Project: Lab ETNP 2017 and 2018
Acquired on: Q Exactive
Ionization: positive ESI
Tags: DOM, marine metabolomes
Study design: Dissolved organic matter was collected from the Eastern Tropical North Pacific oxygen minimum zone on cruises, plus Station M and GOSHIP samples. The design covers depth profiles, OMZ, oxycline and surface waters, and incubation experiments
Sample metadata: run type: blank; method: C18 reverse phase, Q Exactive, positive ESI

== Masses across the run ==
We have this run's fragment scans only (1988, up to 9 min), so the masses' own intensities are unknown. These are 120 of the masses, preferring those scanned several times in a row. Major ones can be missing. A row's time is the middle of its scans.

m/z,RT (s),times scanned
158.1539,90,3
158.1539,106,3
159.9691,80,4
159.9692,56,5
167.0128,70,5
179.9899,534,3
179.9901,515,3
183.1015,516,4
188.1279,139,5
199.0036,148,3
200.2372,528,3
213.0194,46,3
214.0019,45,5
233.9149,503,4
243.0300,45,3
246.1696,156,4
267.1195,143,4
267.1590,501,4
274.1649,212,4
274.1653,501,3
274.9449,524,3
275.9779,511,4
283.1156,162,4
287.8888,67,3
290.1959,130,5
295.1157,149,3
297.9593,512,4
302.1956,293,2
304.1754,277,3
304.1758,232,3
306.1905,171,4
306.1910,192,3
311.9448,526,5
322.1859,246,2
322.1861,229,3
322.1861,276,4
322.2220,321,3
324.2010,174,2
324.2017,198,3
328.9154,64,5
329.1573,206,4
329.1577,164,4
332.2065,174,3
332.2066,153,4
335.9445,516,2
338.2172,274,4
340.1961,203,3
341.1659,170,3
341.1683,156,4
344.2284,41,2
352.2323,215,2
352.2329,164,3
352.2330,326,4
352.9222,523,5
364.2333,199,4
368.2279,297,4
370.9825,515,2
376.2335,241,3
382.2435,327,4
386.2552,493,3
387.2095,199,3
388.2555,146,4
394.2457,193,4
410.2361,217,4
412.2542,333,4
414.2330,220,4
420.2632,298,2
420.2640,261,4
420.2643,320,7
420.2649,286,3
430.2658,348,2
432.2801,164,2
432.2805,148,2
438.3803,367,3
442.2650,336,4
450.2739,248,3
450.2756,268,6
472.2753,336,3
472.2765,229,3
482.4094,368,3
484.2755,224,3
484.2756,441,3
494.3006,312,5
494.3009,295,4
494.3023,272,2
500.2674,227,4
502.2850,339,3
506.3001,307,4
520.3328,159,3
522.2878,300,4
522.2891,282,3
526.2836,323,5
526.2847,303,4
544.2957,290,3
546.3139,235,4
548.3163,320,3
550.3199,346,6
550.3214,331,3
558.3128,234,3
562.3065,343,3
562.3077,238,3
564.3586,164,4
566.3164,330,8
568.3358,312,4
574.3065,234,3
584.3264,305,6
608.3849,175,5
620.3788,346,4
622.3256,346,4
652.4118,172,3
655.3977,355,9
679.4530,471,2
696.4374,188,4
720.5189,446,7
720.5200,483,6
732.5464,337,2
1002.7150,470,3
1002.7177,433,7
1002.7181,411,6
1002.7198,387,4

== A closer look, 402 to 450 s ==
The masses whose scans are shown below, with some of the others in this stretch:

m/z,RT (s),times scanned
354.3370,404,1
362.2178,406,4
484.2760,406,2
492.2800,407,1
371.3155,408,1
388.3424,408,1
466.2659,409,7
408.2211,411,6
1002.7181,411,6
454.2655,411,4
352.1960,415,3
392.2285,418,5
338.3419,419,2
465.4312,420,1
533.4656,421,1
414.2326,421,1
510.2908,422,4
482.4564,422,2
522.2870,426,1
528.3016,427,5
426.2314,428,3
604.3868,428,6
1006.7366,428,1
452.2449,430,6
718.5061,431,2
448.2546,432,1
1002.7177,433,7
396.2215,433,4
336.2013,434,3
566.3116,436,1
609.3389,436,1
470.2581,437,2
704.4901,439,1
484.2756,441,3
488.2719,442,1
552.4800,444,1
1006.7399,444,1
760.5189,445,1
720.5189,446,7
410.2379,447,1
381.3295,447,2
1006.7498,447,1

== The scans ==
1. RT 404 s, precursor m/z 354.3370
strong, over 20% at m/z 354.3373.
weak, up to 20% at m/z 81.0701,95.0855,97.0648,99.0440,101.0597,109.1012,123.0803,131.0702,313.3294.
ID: Best ion formula, uncertain: C22H44NO2+. (p = 0.84).
Peak assignments:
  m/z 81.0701 C6H9+
  m/z 95.0855 C7H11+
  m/z 97.0648 C6H9O+
  m/z 99.0440 C5H7O2+
  m/z 101.0597 C5H9O2+
  m/z 109.1012 C8H13+
  m/z 354.3373 C22H44NO2+ (precursor)

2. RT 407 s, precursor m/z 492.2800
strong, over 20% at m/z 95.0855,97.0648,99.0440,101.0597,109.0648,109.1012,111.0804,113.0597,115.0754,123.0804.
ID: Best ion formula, uncertain: C23H42NO10+. This spectrum alone may not be enough to confirm it. (p = 0.70).
Peak assignments:
  m/z 95.0855 C7H11+
  m/z 97.0648 C6H9O+
  m/z 99.0440 C5H7O2+
  m/z 101.0597 C5H9O2+
  m/z 109.0648 C7H9O+
  m/z 109.1012 C8H13+
  m/z 111.0804 C7H11O+
  m/z 113.0597 C6H9O2+
  m/z 115.0754 C6H11O2+

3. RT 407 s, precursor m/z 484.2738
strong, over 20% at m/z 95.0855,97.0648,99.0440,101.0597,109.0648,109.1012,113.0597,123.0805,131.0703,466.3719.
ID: Best ion formula, uncertain: C21H42NO11+. (p = 0.63).
Peak assignments:
  m/z 95.0855 C7H11+
  m/z 97.0648 C6H9O+
  m/z 99.0440 C5H7O2+
  m/z 101.0597 C5H9O2+
  m/z 109.0648 C7H9O+
  m/z 109.1012 C8H13+
  m/z 113.0597 C6H9O2+

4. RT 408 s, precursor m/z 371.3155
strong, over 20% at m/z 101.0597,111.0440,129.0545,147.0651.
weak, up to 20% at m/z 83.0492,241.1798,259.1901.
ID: C22H42O4, seen as [M+H]+. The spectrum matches Di(2-ethylhexyl) adipate, CCCCC(CC)COC(=O)CCCCC(=O)OCC(CC)CCCC (MSI level 2). (Lipids and lipid-like molecules / Fatty Acyls).
Peak assignments:
  m/z 83.0492 C5H7O+
  m/z 101.0597 C5H9O2+
  m/z 111.0440 C6H7O2+
  m/z 129.0545 C6H9O3+
  m/z 147.0651 C6H11O4+
  m/z 241.1798 C14H25O3+ from *C(=O)CCCCC(=O)OCC(CC)CCCC
  m/z 259.1901 C14H27O4+ from *OC(=O)CCCCC(=O)OCC(CC)CCCC

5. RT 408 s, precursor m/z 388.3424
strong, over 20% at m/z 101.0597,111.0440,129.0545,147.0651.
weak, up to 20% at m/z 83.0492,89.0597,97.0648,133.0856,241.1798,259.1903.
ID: Appears at about the same time as scan 4, and the two masses fit one molecule, C22H42O4, as [M+H]+ there and [M+NH4]+ here. So this ion is probably C22H46NO4+.
Peak assignments:
  m/z 101.0597 C5H9O2+
  m/z 111.0440 C6H7O2+
  m/z 129.0545 C6H9O3+
  m/z 147.0651 C6H11O4+
  m/z 259.1903 C14H27O4+

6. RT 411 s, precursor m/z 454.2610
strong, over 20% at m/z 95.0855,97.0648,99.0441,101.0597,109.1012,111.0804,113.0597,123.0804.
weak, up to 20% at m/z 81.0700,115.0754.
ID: Small ions: 115.0754 C6H11O2+, 113.0597 C6H9O2+, 111.0804 C7H11O+, 109.1012 C8H13+, 101.0597 C5H9O2+, 99.0441 C5H7O2+, 97.0648 C6H9O+, 95.0855 C7H11+, 81.0700 C6H9+. Tentative formulas, best first: C24H40NO5S+, score 0.39.

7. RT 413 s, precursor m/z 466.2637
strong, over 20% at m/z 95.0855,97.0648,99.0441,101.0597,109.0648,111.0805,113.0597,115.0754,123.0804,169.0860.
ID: Likely formula C21H36O10 ([M+NH4]+, ion C21H40NO10+). (p = 0.91).
Peak assignments:
  m/z 95.0855 C7H11+
  m/z 97.0648 C6H9O+
  m/z 99.0441 C5H7O2+
  m/z 101.0597 C5H9O2+
  m/z 109.0648 C7H9O+
  m/z 111.0805 C7H11O+
  m/z 113.0597 C6H9O2+
  m/z 115.0754 C6H11O2+

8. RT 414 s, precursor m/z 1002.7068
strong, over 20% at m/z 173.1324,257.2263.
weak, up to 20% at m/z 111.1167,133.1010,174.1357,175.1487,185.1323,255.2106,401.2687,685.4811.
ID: Small ions: 173.1324 C13H17+, 133.1010 C10H13+, 111.1167 C8H15+.

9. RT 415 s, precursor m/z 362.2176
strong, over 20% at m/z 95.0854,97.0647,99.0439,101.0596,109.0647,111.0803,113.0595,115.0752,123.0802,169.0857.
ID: Likely formula C17H28O7 ([M+NH4]+, ion C17H32NO7+). (p = 0.85).
Peak assignments:
  m/z 95.0854 C7H11+
  m/z 97.0647 C6H9O+
  m/z 99.0439 C5H7O2+
  m/z 101.0596 C5H9O2+
  m/z 109.0647 C7H9O+
  m/z 111.0803 C7H11O+
  m/z 113.0595 C6H9O2+
  m/z 115.0752 C6H11O2+

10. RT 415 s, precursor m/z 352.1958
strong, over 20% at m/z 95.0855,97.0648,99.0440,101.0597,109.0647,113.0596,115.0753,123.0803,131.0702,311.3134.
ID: Likely formula C15H26O8 ([M+NH4]+, ion C15H30NO8+). (p = 0.88).
Peak assignments:
  m/z 95.0855 C7H11+
  m/z 97.0648 C6H9O+
  m/z 99.0440 C5H7O2+
  m/z 101.0597 C5H9O2+
  m/z 109.0647 C7H9O+
  m/z 113.0596 C6H9O2+
  m/z 115.0753 C6H11O2+

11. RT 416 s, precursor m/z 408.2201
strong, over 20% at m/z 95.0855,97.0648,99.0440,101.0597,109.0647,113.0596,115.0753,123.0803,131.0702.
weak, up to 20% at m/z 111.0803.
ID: Tentative formulas, best first: C22H34NO4S+, score 0.82. The first would be C22H33NO4S as [M+H]+. Under C22H34NO4S+: assigned product ions: 115.0753 C6H11O2+, 113.0596 C6H9O2+, 111.0803 C7H11O+, 109.0647 C7H9O+, 101.0597 C5H9O2+, 99.0440 C5H7O2+, 97.0648 C6H9O+, 95.0855 C7H11+.

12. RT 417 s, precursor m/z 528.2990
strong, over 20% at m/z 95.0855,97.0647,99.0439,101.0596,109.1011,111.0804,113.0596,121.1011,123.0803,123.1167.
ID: Tentative formulas, best first: C27H46NO7S+, score 0.84. The first would be C27H45NO7S as [M+H]+. Under C27H46NO7S+: assigned ions: 113.0596 C6H9O2+, 111.0804 C7H11O+, 109.1011 C8H13+, 101.0596 C5H9O2+, 99.0439 C5H7O2+, 97.0647 C6H9O+, 95.0855 C7H11+.

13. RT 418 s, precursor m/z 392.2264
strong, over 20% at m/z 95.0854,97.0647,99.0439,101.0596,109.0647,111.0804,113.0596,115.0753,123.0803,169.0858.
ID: Best ion formula, uncertain: C18H34NO8+. (p = 0.55).
Peak assignments:
  m/z 95.0854 C7H11+
  m/z 97.0647 C6H9O+
  m/z 99.0439 C5H7O2+
  m/z 101.0596 C5H9O2+
  m/z 109.0647 C7H9O+
  m/z 111.0804 C7H11O+
  m/z 113.0596 C6H9O2+
  m/z 115.0753 C6H11O2+

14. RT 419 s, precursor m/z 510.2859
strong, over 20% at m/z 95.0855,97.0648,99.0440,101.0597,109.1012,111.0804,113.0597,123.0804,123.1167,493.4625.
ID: Tentative formulas, best first: C30H40NO6+, score 0.63. Under C30H40NO6+: peaks explained: 113.0597 C6H9O2+, 111.0804 C7H11O+, 109.1012 C8H13+, 101.0597 C5H9O2+, 99.0440 C5H7O2+, 97.0648 C6H9O+, 95.0855 C7H11+.

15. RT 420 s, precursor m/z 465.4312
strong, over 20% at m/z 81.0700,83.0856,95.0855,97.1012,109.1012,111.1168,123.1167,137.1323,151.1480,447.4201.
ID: Ion formula C30H57O3+; adduct and structure open. (p = 0.97).
Peak assignments:
  m/z 81.0700 C6H9+
  m/z 83.0856 C6H11+
  m/z 95.0855 C7H11+
  m/z 97.1012 C7H13+
  m/z 109.1012 C8H13+
  m/z 111.1168 C8H15+
  m/z 137.1323 C10H17+
  m/z 151.1480 C11H19+
  m/z 447.4201 C30H55O2+ loss of H2O

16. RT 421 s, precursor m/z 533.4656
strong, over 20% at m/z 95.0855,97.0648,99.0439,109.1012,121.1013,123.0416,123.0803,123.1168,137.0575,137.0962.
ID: Small ions: 109.1012 C8H13+, 99.0439 C5H7O2+, 97.0648 C6H9O+, 95.0855 C7H11+.

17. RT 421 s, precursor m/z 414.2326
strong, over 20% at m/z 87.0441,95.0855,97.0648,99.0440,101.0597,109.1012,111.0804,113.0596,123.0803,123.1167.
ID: Best ion formula, uncertain: C17H36NO10+. (p = 0.59).
Peak assignments:
  m/z 87.0441 C4H7O2+
  m/z 95.0855 C7H11+
  m/z 97.0648 C6H9O+
  m/z 99.0440 C5H7O2+
  m/z 101.0597 C5H9O2+
  m/z 109.1012 C8H13+
  m/z 111.0804 C7H11O+
  m/z 113.0596 C6H9O2+

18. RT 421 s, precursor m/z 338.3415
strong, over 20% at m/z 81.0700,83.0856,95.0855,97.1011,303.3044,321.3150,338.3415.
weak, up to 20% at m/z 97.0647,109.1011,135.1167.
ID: Likely formula C22H43NO ([M+H]+, ion C22H44NO+). (p = 0.97). Likely class: Fatty Acyls.
Peak assignments:
  m/z 81.0700 C6H9+
  m/z 83.0856 C6H11+
  m/z 95.0855 C7H11+
  m/z 97.0647 C6H9O+
  m/z 97.1011 C7H13+
  m/z 109.1011 C8H13+
  m/z 135.1167 C10H15+
  m/z 303.3044 C22H39+ loss of H2O + NH3
  m/z 321.3150 C22H41O+ loss of NH3
  m/z 338.3415 C22H44NO+ (precursor)

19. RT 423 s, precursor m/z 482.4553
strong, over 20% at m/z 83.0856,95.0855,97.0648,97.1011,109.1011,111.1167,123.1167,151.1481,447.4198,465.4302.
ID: Likely formula C30H56O3 ([M+NH4]+, ion C30H60NO3+). (p = 0.98).
Peak assignments:
  m/z 83.0856 C6H11+
  m/z 95.0855 C7H11+
  m/z 97.0648 C6H9O+
  m/z 97.1011 C7H13+
  m/z 109.1011 C8H13+
  m/z 111.1167 C8H15+
  m/z 151.1481 C11H19+
  m/z 447.4198 C30H55O2+ loss of H2O + NH3
  m/z 465.4302 C30H57O3+ loss of NH3

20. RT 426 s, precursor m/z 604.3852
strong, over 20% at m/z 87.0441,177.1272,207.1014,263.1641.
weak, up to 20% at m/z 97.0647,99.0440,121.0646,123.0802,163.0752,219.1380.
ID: Likely Cc1cc(CCC(=O)OCCOCCOCCOC(=O)CCc2cc(C)c(O)c(C(C)(C)C)c2)cc(C(C)(C)C)c1O (C34H50O8, [M+NH4]+). (p = 0.71). Likely class: Benzene and substituted derivatives.
Peak assignments:
  m/z 87.0441 C4H7O2+
  m/z 97.0647 C6H9O+
  m/z 121.0646 C8H9O+
  m/z 163.0752 C10H11O2+
  m/z 177.1272 C12H17O+ from *Cc1cc(C)c(O)c(C(C)(C)C)c1
  m/z 207.1014 C12H15O3+
  m/z 219.1380 C14H19O2+ from *C(=O)CCc1cc(C)c(O)c(C(C)(C)C)c1
  m/z 263.1641 C16H23O3+ from *CCOC(=O)CCc1cc(C)c(O)c(C(C)(C)C)c1
Chance of each structure for C34H50O8 [M+NH4]+:
  Cc1cc(CCC(=O)OCCOCCOCCOC(=O)CCc2cc(C)c(O)c(C(C)(C)C)c2)cc(C(C)(C)C)c1O: 71%
  other: 29%

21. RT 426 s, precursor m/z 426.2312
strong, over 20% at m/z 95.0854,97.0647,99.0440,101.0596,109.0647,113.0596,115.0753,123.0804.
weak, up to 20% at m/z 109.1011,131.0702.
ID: Tentative formulas, best first: C22H36NO5S+, score 0.87. Under C22H36NO5S+: fragments: 115.0753 C6H11O2+, 113.0596 C6H9O2+, 109.1011 C8H13+, 109.0647 C7H9O+, 101.0596 C5H9O2+, 99.0440 C5H7O2+, 97.0647 C6H9O+, 95.0854 C7H11+.

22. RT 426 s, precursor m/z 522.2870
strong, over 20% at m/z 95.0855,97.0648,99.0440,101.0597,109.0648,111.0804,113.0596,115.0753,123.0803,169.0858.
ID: Small ions: 115.0753 C6H11O2+, 113.0596 C6H9O2+, 111.0804 C7H11O+, 109.0648 C7H9O+, 101.0597 C5H9O2+, 99.0440 C5H7O2+, 97.0648 C6H9O+, 95.0855 C7H11+. Tentative formulas, best first: C28H44NO6S+, score 0.18; C31H40NO6+, score 0.09.

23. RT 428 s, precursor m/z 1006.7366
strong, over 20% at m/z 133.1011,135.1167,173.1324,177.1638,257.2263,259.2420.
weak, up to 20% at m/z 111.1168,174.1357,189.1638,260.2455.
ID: Small ions: 173.1324 C13H17+, 135.1167 C10H15+, 133.1011 C10H13+, 111.1168 C8H15+.

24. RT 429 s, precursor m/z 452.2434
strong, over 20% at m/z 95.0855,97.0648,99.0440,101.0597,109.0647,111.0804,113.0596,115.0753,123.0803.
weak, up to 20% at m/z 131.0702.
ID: Tentative formulas, best first: C27H34NO5+, score 0.86. Under C27H34NO5+: fragments: 115.0753 C6H11O2+, 113.0596 C6H9O2+, 111.0804 C7H11O+, 109.0647 C7H9O+, 101.0597 C5H9O2+, 99.0440 C5H7O2+, 97.0648 C6H9O+, 95.0855 C7H11+.

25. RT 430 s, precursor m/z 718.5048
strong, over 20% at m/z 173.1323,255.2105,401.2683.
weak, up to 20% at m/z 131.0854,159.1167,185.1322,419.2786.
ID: Likely formula C45H64O6 ([M+NH4]+, ion C45H68NO6+). (p = 0.99). Likely class: Prenol lipids.
Peak assignments:
  m/z 173.1323 C13H17+
  m/z 185.1322 C14H17+
  m/z 255.2105 C19H27+
  m/z 401.2683 C25H37O4+
Chance of each structure for C45H64O6 [M+NH4]+:
  CC(C)c1ccc2c(c1)CCC1C(C)(C(=O)OCC(CO)(CO)COC(=O)C3(C)CCCC4(C)c5ccc(C(C)C)cc5CCC34)CCCC21C: 47%
  CC(C)c1ccc2c(c1)CCC1CC(C)(C(=O)OCC(CO)(CO)COC(=O)C3(C)CCC4(C)c5ccc(C(C)C)cc5CCC4C3)CCC21C: 10%
  CC(C)c1ccc2c(c1)CCC1C(C)C(C(=O)OCC(CO)(CO)COC(=O)C3(C)CCCC4(C)c5ccc(C(C)C)cc5CCC34)CCC21C: 6%
  other: 37%

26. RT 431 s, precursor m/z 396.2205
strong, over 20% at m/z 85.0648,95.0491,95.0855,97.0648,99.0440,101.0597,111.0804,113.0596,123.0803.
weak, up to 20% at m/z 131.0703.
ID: Tentative formulas, best first: C21H34NO4S+, score 0.89. The first would be C21H33NO4S as [M+H]+. Under C21H34NO4S+: peaks explained: 113.0596 C6H9O2+, 111.0804 C7H11O+, 101.0597 C5H9O2+, 99.0440 C5H7O2+, 97.0648 C6H9O+, 95.0855 C7H11+, 95.0491 C6H7O+, 85.0648 C5H9O+.

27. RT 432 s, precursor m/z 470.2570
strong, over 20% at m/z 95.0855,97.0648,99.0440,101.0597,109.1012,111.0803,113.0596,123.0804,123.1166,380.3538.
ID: Tentative formulas, best first: C24H40NO6S+, score 0.76. Under C24H40NO6S+: fragments: 113.0596 C6H9O2+, 111.0803 C7H11O+, 109.1012 C8H13+, 101.0597 C5H9O2+, 99.0440 C5H7O2+, 97.0648 C6H9O+, 95.0855 C7H11+.

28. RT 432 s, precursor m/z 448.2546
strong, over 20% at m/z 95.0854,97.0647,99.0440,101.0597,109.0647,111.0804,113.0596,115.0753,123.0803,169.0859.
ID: Best ion formula, uncertain: C21H38NO9+. This ion alone may not settle the call. (p = 0.90).
Peak assignments:
  m/z 95.0854 C7H11+
  m/z 97.0647 C6H9O+
  m/z 99.0440 C5H7O2+
  m/z 101.0597 C5H9O2+
  m/z 109.0647 C7H9O+
  m/z 111.0804 C7H11O+
  m/z 113.0596 C6H9O2+
  m/z 115.0753 C6H11O2+

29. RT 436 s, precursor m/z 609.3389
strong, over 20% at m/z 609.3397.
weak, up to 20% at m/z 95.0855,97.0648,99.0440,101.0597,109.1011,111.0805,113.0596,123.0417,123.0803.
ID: Likely Cc1cc(CCC(=O)OCCOCCOCCOC(=O)CCc2cc(C)c(O)c(C(C)(C)C)c2)cc(C(C)(C)C)c1O (C34H50O8, [M+Na]+). (p = 0.79). Likely class: Benzene and substituted derivatives. This ion alone may not settle the call.
Peak assignments:
  m/z 95.0855 C7H11+
  m/z 97.0648 C6H9O+
  m/z 99.0440 C5H7O2+
  m/z 101.0597 C5H9O2+
  m/z 109.1011 C8H13+
  m/z 111.0805 C7H11O+
  m/z 113.0596 C6H9O2+
  m/z 123.0417 C5H8NaO2+
  m/z 609.3397 C34H50NaO8+ (precursor)

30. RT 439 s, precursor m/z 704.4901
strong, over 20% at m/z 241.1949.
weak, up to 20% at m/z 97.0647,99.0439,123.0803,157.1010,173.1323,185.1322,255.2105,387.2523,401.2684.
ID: Small ions: 173.1323 C13H17+. Tentative formulas, best first: C44H66NO6+, score 0.23.

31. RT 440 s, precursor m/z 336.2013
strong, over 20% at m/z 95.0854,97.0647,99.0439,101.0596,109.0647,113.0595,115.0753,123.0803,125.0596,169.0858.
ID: Likely formula C15H26O7 ([M+NH4]+, ion C15H30NO7+). (p = 0.88).
Peak assignments:
  m/z 95.0854 C7H11+
  m/z 97.0647 C6H9O+
  m/z 99.0439 C5H7O2+
  m/z 101.0596 C5H9O2+
  m/z 109.0647 C7H9O+
  m/z 113.0595 C6H9O2+
  m/z 115.0753 C6H11O2+

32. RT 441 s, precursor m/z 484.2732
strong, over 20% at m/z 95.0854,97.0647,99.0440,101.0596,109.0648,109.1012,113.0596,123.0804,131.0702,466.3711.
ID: Best ion formula, uncertain: C21H42NO11+. (p = 0.63).
Peak assignments:
  m/z 95.0854 C7H11+
  m/z 97.0647 C6H9O+
  m/z 99.0440 C5H7O2+
  m/z 101.0596 C5H9O2+
  m/z 109.0648 C7H9O+
  m/z 109.1012 C8H13+
  m/z 113.0596 C6H9O2+

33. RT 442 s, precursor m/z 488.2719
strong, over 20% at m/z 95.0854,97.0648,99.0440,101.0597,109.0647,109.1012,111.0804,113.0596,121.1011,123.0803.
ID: Likely formula C20H38O12 ([M+NH4]+, ion C20H42NO12+). (p = 0.80).
Peak assignments:
  m/z 95.0854 C7H11+
  m/z 97.0648 C6H9O+
  m/z 99.0440 C5H7O2+
  m/z 101.0597 C5H9O2+
  m/z 109.0647 C7H9O+
  m/z 109.1012 C8H13+
  m/z 111.0804 C7H11O+
  m/z 113.0596 C6H9O2+

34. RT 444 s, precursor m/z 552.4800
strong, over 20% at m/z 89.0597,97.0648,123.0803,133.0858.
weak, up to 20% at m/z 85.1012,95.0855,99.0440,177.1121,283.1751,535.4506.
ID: Small ions: 133.0858 C6H13O3+, 99.0440 C5H7O2+, 97.0648 C6H9O+, 95.0855 C7H11+, 89.0597 C4H9O2+, 85.1012 C6H13+. Often a marker: 133.0858 (polyethylene glycol unit), 89.0597 (polyethylene glycol unit); isomers are possible.

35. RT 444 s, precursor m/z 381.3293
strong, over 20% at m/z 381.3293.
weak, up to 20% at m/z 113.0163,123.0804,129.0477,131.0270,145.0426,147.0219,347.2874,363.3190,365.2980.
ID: Losses from the precursor: H2O to 363.3190.

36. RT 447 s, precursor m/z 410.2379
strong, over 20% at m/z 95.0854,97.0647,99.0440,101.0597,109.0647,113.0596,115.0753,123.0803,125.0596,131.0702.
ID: Likely formula C18H32O9 ([M+NH4]+, ion C18H36NO9+). (p = 0.90).
Peak assignments:
  m/z 95.0854 C7H11+
  m/z 97.0647 C6H9O+
  m/z 99.0440 C5H7O2+
  m/z 101.0597 C5H9O2+
  m/z 109.0647 C7H9O+
  m/z 113.0596 C6H9O2+
  m/z 115.0753 C6H11O2+

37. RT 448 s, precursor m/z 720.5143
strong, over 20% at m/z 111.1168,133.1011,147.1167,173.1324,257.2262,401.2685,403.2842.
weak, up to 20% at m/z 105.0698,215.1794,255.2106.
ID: Small ions: 173.1324 C13H17+, 147.1167 C11H15+, 133.1011 C10H13+, 111.1168 C8H15+, 105.0698 C8H9+. Tentative formulas, best first: C40H70N3O8+, score 0.09.

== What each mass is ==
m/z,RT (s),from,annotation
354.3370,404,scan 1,tentatively C22H44NO2+
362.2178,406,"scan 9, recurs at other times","probably C17H28O7 [M+NH4]+ (perhaps background, or a peak's tail)"
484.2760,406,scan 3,tentatively C21H42NO11+
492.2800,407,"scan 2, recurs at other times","tentatively C23H42NO10+ (perhaps background, or a peak's tail)"
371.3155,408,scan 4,"putatively Di(2-ethylhexyl) adipate, C22H42O4 [M+H]+, usually a lab contaminant"
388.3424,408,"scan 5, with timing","probably [M+NH4]+ of the molecule that gives 371.3155 (putatively Di(2-ethylhexyl) adipate), usually a lab contaminant"
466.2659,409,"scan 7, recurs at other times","probably C21H36O10 [M+NH4]+ (perhaps background, or a peak's tail)"
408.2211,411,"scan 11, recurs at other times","unlabelled (perhaps background, or a peak's tail)"
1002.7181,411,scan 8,unlabelled
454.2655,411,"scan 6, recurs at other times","unlabelled (perhaps background, or a peak's tail)"
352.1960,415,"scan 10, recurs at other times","probably C15H26O8 [M+NH4]+ (perhaps background, or a peak's tail)"
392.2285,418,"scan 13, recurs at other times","tentatively C18H34NO8+ (perhaps background, or a peak's tail)"
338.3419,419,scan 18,probably C22H43NO [M+H]+
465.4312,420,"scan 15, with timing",probably [M+H]+ of the molecule that gives 482.4564 (C30H56O3)
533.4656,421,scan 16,unlabelled
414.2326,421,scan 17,tentatively C17H36NO10+
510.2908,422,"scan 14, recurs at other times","unlabelled (perhaps background, or a peak's tail)"
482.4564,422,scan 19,probably C30H56O3 [M+NH4]+
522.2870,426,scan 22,unlabelled
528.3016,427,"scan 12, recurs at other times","unlabelled (perhaps background, or a peak's tail)"
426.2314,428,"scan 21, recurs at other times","unlabelled (perhaps background, or a peak's tail)"
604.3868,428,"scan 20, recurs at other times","likely Cc1cc(CCC(=O)OCCOCCOCCOC(=O)CCc2cc(C)c(O)c(C(C)(C)C)c2)cc(C(C)(C)C)c1O, C34H50O8 [M+NH4]+, usually a lab contaminant (perhaps background, or a peak's tail)"
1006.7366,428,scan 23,unlabelled
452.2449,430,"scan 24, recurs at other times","unlabelled (perhaps background, or a peak's tail)"
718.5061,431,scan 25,probably C45H64O6 [M+NH4]+
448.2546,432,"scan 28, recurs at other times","tentatively C21H38NO9+ (perhaps background, or a peak's tail)"
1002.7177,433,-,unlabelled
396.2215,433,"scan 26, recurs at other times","unlabelled (perhaps background, or a peak's tail)"
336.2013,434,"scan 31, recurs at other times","probably C15H26O7 [M+NH4]+ (perhaps background, or a peak's tail)"
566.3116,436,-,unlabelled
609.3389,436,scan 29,"likely Cc1cc(CCC(=O)OCCOCCOCCOC(=O)CCc2cc(C)c(O)c(C(C)(C)C)c2)cc(C(C)(C)C)c1O, C34H50O8 [M+Na]+, usually a lab contaminant"
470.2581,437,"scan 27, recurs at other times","unlabelled (perhaps background, or a peak's tail)"
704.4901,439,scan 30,unlabelled
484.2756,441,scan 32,tentatively C21H42NO11+
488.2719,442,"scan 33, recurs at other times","probably C20H38O12 [M+NH4]+ (perhaps background, or a peak's tail)"
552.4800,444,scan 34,unlabelled
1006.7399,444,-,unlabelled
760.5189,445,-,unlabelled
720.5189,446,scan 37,unlabelled
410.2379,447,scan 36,probably C18H32O9 [M+NH4]+
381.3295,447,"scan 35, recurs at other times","unlabelled (perhaps background, or a peak's tail)"
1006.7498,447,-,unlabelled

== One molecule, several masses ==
- At 408 s, 2 masses probably come from one molecule, putatively Di(2-ethylhexyl) adipate (C22H42O4), usually a lab contaminant: 371.3155 [M+H]+ and 388.3424 [M+NH4]+.
- At 422 s, 2 masses probably come from one molecule, C30H56O3: 482.4564 [M+NH4]+ and 465.4312 [M+H]+.